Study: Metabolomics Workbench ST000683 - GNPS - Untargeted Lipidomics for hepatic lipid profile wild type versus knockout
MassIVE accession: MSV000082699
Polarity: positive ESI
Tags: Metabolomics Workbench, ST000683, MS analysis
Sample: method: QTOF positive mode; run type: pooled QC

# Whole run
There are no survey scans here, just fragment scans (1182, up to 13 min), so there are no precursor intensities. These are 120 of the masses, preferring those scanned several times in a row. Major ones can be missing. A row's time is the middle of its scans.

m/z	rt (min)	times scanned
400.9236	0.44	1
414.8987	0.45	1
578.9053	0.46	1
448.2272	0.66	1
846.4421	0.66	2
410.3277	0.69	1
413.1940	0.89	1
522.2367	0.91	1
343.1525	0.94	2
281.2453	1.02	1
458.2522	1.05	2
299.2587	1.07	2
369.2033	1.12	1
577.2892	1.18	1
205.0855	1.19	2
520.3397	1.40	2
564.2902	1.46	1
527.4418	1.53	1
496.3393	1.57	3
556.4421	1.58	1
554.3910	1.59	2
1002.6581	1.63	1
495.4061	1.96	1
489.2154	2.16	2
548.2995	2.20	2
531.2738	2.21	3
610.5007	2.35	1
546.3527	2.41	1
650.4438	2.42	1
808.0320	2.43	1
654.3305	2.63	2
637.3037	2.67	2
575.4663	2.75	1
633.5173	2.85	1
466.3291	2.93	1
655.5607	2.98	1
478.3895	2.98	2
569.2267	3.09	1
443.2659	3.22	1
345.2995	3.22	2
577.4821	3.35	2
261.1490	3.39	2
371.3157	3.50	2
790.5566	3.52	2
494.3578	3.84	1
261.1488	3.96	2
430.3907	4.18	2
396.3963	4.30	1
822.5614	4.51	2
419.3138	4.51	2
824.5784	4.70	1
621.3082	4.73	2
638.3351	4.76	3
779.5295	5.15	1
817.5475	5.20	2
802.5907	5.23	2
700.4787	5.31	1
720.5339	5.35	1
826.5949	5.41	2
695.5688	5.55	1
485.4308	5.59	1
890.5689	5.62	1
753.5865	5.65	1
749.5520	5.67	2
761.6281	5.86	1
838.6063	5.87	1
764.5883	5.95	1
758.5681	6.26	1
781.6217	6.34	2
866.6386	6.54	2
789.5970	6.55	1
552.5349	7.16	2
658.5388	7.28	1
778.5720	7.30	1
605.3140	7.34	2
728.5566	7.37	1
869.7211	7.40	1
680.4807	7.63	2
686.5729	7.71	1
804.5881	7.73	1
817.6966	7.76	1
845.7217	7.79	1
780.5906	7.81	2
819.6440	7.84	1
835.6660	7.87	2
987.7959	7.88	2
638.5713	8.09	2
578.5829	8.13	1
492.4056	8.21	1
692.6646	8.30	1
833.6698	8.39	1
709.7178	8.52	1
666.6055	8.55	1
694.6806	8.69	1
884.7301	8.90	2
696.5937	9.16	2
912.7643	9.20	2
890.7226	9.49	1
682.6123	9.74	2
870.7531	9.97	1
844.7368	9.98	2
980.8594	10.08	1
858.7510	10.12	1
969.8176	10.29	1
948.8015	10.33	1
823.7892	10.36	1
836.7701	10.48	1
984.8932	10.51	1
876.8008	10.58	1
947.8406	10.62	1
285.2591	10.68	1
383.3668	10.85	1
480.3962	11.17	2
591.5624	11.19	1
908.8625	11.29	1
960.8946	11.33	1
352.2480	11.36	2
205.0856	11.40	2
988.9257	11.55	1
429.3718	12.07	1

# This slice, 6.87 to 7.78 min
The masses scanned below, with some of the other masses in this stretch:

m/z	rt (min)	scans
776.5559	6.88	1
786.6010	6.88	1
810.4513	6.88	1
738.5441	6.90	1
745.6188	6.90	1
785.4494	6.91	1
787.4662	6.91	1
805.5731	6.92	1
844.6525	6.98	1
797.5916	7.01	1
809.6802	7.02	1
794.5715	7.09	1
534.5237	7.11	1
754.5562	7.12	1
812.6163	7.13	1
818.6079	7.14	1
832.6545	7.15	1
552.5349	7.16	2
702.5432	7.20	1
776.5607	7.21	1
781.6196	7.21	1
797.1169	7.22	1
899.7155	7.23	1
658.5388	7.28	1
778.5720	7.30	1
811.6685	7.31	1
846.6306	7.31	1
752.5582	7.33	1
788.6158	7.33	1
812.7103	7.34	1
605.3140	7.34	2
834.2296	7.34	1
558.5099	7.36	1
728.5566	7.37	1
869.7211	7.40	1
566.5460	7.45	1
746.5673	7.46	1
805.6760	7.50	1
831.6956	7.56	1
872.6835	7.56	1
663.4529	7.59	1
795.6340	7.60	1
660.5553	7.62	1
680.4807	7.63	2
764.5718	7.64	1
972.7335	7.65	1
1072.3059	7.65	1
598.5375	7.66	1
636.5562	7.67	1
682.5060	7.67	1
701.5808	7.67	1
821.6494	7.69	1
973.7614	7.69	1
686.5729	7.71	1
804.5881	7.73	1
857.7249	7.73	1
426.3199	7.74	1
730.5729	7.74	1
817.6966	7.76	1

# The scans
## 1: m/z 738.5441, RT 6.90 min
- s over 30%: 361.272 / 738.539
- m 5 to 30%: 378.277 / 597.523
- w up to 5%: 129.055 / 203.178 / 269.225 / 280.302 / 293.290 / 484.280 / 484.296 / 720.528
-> Composition C42H77NO7P+; not identified further.

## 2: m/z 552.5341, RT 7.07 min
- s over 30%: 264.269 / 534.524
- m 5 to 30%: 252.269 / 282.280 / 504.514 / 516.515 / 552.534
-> Level 3: Cer 18:1;O2/17:0 | C35H69NO3 | [M+H]+.
Peak assignments:
  252.269 C17H34N+
  264.269 C18H34N+
  282.280 C18H36NO+
  504.514 C34H66NO+ loss of CH4O2
  516.515 C35H66NO+ loss of 2 H2O
  534.524 C35H68NO2+ loss of H2O
  552.534 C35H70NO3+ precursor

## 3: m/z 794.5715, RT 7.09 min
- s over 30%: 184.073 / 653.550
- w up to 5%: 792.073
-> Ion formula probably C45H81NO8P+. Likely class: Glycerophospholipids.
Peak assignments:
  184.073 C5H15NO4P+
  653.550 C43H73O4+ loss of C2H8NO4P

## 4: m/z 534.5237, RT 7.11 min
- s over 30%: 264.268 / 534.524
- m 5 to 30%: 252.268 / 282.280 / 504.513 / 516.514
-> Appears at about the same time as scan 2, and the two masses fit one molecule, C35H69NO3, as [M+H]+ there and [M+H-H2O]+ here. So this ion is probably C35H68NO2+.
Peak assignments:
  252.268 C17H34N+
  264.268 C18H34N+
  282.280 C18H36NO+
  504.513 C34H66NO+ loss of CH2O
  516.514 C35H66NO+ loss of H2O
  534.524 C35H68NO2+ precursor

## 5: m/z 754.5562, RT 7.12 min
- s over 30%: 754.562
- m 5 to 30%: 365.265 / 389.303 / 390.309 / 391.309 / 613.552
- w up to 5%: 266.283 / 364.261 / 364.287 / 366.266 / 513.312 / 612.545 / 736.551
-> Tentative formulas, best first: C41H76N3O9+, score 0.09.

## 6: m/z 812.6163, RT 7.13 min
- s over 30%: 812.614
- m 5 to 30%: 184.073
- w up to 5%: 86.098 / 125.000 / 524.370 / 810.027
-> PC 38:3, C46H86NO8P, [M+H]+; phosphatidylcholine by its class-specific fragments.
Peak assignments:
  125.000 C2H6O4P+
  184.073 C5H15NO4P+
  524.370 C26H55NO7P+
  812.614 C46H87NO8P+ precursor

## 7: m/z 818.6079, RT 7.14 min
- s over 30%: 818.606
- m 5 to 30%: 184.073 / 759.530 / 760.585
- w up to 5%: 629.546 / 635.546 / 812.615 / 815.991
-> Likely the lipid PC O-40:7 (C48H84NO7P, [M+H]+).
Peak assignments:
  184.073 C5H15NO4P+
  759.530 C45H76O7P+ loss of C3H9N
  818.606 C48H85NO7P+ precursor

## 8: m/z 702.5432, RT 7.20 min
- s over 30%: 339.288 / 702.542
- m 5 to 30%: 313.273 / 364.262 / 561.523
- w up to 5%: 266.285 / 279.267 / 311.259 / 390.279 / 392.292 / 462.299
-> Likely formula C39H76NO7P ([M+H]+, ion C39H77NO7P+). Likely class: Glycerophospholipids.
Peak assignments:
  279.267 C19H35O+
  311.259 C19H35O3+
  313.273 C19H37O3+
  339.288 C21H39O3+
  390.279 C20H41NO4P+
  392.292 C20H43NO4P+
  462.299 C23H45NO6P+
  561.523 C37H69O3+ loss of C2H8NO4P
  702.542 C39H77NO7P+ precursor

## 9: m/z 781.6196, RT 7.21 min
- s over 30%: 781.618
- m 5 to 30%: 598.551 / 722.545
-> Likely formula C43H87N2O6P ([M+Na]+, ion C43H87N2NaO6P+).
Peak assignments:
  722.545 C40H78NNaO6P+ loss of C3H9N
  781.618 C43H87N2NaO6P+ precursor

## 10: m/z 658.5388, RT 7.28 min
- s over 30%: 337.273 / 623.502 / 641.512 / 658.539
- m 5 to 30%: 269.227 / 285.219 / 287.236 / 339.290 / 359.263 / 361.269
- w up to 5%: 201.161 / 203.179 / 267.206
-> Ion formula probably C41H72NO5+.
Peak assignments:
  203.179 C15H23+
  269.227 C20H29+
  287.236 C20H31O+
  337.273 C21H37O3+
  339.290 C21H39O3+
  623.502 C41H67O4+ loss of H2O + NH3
  641.512 C41H69O5+ loss of NH3
  658.539 C41H72NO5+ precursor

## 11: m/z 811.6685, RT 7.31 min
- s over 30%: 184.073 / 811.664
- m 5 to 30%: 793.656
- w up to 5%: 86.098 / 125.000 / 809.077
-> Fragments are those of a sphingomyelin. Mass fits SM 42:3;O2, C47H91N2O6P, as [M+H]+. Sum composition; the individual chains are not resolved.
Peak assignments:
  125.000 C2H6O4P+
  184.073 C5H15NO4P+
  793.656 C47H90N2O5P+ loss of H2O
  811.664 C47H92N2O6P+ precursor

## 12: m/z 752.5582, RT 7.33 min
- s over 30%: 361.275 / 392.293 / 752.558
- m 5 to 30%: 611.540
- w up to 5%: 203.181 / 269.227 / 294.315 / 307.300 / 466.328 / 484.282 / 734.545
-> Lipid PE O-38:5 (C43H78NO7P, [M+H]+); chains and positions are not fixed.
Peak assignments:
  203.181 C15H23+
  294.315 C20H40N+
  307.300 C21H39O+
  361.275 C23H37O3+
  484.282 C25H43NO6P+
  611.540 C41H71O3+ loss of C2H8NO4P
  734.545 C43H77NO6P+ loss of H2O
  752.558 C43H79NO7P+ precursor

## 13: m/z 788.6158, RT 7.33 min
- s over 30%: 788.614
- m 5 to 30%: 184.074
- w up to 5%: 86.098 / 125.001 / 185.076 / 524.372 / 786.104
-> Lipid: PC 36:1 (C44H86NO8P, [M+H]+). Sum composition; the individual chains are not resolved.
Peak assignments:
  125.001 C2H6O4P+
  184.074 C5H15NO4P+
  524.372 C26H55NO7P+
  788.614 C44H87NO8P+ precursor

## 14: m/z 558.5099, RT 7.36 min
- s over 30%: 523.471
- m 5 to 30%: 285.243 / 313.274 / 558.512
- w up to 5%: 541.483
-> Fragments are those of a diacylglycerol. Mass fits DG 14:0_16:0, C33H64O5, as [M+NH4]+.
Peak assignments:
  285.243 C17H33O3+
  313.274 C19H37O3+
  523.471 C33H63O4+ loss of H2O + NH3
  541.483 C33H65O5+ loss of NH3
  558.512 C33H68NO5+ precursor

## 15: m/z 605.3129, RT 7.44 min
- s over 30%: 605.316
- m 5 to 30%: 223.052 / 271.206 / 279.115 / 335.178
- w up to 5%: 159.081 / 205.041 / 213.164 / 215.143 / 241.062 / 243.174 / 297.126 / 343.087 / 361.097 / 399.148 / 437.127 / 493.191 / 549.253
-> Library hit: Bis (2,4-di-tert-butylphenyl) pentaerythritol diphosphite; C33H50O6P2; [M+H]+; CC(C)(C)c1ccc(OP2OCC3(CO2)COP(Oc2ccc(C(C)(C)C)cc2C(C)(C)C)OC3)c(C(C)(C)C)c1.
Peak assignments:
  159.081 C11H11O+
  213.164 C16H21+
  215.143 C15H19O+
  223.052 C11H12O3P+
  243.174 C17H23O+
  271.206 C19H27O+
  279.115 C15H20O3P+
  335.178 C19H28O3P+
  605.316 C33H51O6P2+ precursor

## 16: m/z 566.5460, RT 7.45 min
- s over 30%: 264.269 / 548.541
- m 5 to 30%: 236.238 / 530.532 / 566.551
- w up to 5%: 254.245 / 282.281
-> A weak lead: Cer 36:1;O2, C36H71NO3, [M+H]+.
Peak assignments:
  236.238 C16H30N+
  264.269 C18H34N+
  530.532 C36H68NO+ loss of 2 H2O
  548.541 C36H70NO2+ loss of H2O
  566.551 C36H72NO3+ precursor

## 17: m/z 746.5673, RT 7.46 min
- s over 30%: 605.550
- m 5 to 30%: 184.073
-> Composition C41H81NO8P+; not identified further. Likely class: Glycerophospholipids.
Peak assignments:
  184.073 C5H15NO4P+
  605.550 C39H73O4+ loss of C2H8NO4P

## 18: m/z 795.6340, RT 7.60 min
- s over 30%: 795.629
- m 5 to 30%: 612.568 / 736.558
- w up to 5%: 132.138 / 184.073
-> Mass differences fit C3H9N to 736.558. Low-mass fragments fit 132.138 C7H18NO+.

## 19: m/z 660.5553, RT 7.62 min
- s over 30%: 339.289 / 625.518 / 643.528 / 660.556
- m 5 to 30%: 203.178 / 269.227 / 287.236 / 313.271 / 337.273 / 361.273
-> diacylglycerol; DG 18:1_20:4; C41H70O5; [M+NH4]+.
Peak assignments:
  203.178 C15H23+
  269.227 C20H29+
  287.236 C20H31O+
  337.273 C21H37O3+
  339.289 C21H39O3+
  361.273 C23H37O3+
  625.518 C41H69O4+ loss of H2O + NH3
  643.528 C41H71O5+ loss of NH3
  660.556 C41H74NO5+ precursor

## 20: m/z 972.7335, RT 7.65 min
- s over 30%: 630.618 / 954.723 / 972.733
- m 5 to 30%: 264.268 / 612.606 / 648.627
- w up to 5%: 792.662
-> Hex2Cer 18:1;O2/24:1, C54H101NO13, [M+H]+ (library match).
Peak assignments:
  264.268 C18H34N+
  630.618 C42H80NO2+
  954.723 C54H100NO12+ loss of H2O
  972.733 C54H102NO13+ precursor

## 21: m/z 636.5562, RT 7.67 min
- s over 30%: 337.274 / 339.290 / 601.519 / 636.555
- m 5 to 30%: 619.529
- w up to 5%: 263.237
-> [M+NH4]+ of DG 18:1_18:2, C39H70O5 (rule-based lipid annotation).
Peak assignments:
  337.274 C21H37O3+
  339.290 C21H39O3+
  601.519 C39H69O4+ loss of H2O + NH3
  619.529 C39H71O5+ loss of NH3
  636.555 C39H74NO5+ precursor

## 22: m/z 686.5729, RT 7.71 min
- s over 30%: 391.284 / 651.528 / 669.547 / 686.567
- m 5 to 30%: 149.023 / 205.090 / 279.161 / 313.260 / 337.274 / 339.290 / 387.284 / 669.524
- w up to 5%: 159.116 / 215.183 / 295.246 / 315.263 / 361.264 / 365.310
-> Ion formula probably C43H76NO5+. Likely class: Glycerolipids.
Peak assignments:
  149.023 C8H5O3+
  159.116 C12H15+
  279.161 C19H21NO+•
  337.274 C21H37O3+
  339.290 C21H39O3+
  391.284 C24H39O4+
  669.547 C43H73O5+ loss of NH3
  686.567 C43H76NO5+ precursor

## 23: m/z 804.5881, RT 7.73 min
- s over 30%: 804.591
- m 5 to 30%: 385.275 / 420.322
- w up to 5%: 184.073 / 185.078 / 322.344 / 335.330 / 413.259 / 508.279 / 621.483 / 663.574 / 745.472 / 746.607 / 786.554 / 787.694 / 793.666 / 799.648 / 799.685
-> Composition C47H83NO7P+; not identified further. Likely class: Glycerophospholipids.
Peak assignments:
  184.073 C5H15NO4P+
  335.330 C23H43O+
  385.275 C25H37O3+
  420.322 C22H47NO4P+
  508.279 C27H43NO6P+
  621.483 C34H70O7P+ loss of C13H13N
  663.574 C45H75O3+ loss of C2H8NO4P
  804.591 C47H83NO7P+ precursor

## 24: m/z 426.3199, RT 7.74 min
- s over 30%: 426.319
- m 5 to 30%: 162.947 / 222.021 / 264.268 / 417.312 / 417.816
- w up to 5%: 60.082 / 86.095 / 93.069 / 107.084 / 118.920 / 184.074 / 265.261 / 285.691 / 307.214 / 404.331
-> Mass differences fit C6H10O5 to 264.268. Low-mass fragments fit 93.069 C7H9+.

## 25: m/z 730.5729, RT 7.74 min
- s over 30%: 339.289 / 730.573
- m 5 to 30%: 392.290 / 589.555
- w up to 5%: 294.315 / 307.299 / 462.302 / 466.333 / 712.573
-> Composition C41H81NO7P+; not identified further. Likely class: Glycerophospholipids.
Peak assignments:
  294.315 C20H40N+
  339.289 C21H39O3+
  392.290 C24H40O4+•
  589.555 C39H73O3+ loss of C2H8NO4P
  730.573 C41H81NO7P+ precursor

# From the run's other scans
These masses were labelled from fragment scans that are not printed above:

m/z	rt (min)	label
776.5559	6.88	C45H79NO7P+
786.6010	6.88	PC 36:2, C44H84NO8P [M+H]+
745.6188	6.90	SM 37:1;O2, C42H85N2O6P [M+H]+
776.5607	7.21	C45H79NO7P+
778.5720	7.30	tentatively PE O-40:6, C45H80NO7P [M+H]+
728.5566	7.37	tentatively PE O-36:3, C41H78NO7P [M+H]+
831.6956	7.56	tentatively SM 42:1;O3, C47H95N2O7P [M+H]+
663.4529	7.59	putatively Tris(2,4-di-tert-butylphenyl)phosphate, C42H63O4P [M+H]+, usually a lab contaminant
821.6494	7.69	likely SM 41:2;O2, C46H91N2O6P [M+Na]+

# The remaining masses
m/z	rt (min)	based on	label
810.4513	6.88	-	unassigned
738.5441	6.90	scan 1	probably C42H77NO7P+
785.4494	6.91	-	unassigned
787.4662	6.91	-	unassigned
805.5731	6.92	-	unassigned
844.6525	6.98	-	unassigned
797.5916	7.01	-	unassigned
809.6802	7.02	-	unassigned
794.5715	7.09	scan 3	tentatively C45H81NO8P+
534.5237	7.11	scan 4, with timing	probably [M+H-H2O]+ of the molecule that gives 552.5349 (Cer 18:1;O2/17:0)
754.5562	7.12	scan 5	unassigned
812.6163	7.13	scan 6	PC 38:3, C46H86NO8P [M+H]+
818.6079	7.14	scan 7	likely PC O-40:7, C48H84NO7P [M+H]+
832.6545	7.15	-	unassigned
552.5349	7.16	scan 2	Cer 18:1;O2/17:0, C35H69NO3 [M+H]+
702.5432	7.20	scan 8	probably C39H76NO7P [M+H]+
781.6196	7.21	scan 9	probably C43H87N2O6P [M+Na]+
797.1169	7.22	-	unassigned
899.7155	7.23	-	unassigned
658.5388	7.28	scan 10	tentatively C41H72NO5+
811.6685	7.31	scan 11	SM 42:3;O2, C47H91N2O6P [M+H]+
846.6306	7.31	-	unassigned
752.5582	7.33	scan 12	PE O-38:5, C43H78NO7P [M+H]+
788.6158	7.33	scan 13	PC 36:1, C44H86NO8P [M+H]+
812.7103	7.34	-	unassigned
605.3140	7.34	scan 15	putatively Bis (2,4-di-tert-butylphenyl) pentaerythritol diphosphite, C33H50O6P2 [M+H]+, usually a lab contaminant
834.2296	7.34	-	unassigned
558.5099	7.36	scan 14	DG 14:0_16:0, C33H64O5 [M+NH4]+
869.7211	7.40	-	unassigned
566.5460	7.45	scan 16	tentatively Cer 36:1;O2, C36H71NO3 [M+H]+
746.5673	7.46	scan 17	C41H81NO8P+
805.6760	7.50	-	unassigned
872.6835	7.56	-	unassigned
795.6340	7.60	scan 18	unassigned
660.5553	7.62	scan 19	DG 18:1_20:4, C41H70O5 [M+NH4]+
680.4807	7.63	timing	probably [M+NH4]+ of the molecule that gives 663.4529 (putatively Tris(2,4-di-tert-butylphenyl)phosphate), usually a lab contaminant
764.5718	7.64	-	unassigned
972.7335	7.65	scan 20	putatively Hex2Cer 18:1;O2/24:1, C54H101NO13 [M+H]+
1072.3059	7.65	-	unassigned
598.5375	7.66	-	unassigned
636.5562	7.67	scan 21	DG 18:1_18:2, C39H70O5 [M+NH4]+
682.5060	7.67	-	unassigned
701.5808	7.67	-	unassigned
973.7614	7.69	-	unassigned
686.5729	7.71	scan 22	tentatively C43H76NO5+
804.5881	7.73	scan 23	C47H83NO7P+
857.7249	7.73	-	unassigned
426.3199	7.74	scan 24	unassigned
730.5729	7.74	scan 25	C41H81NO7P+
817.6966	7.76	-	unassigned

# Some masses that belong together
- At 7.16 min, 2 masses probably come from one molecule, Cer 18:1;O2/17:0 (C35H69NO3): 552.5349 [M+H]+ and 534.5237 [M+H-H2O]+.
- At 7.59 min, 2 masses probably come from one molecule, putatively Tris(2,4-di-tert-butylphenyl)phosphate (C42H63O4P), usually a lab contaminant: 663.4529 [M+H]+ and 680.4807 [M+NH4]+.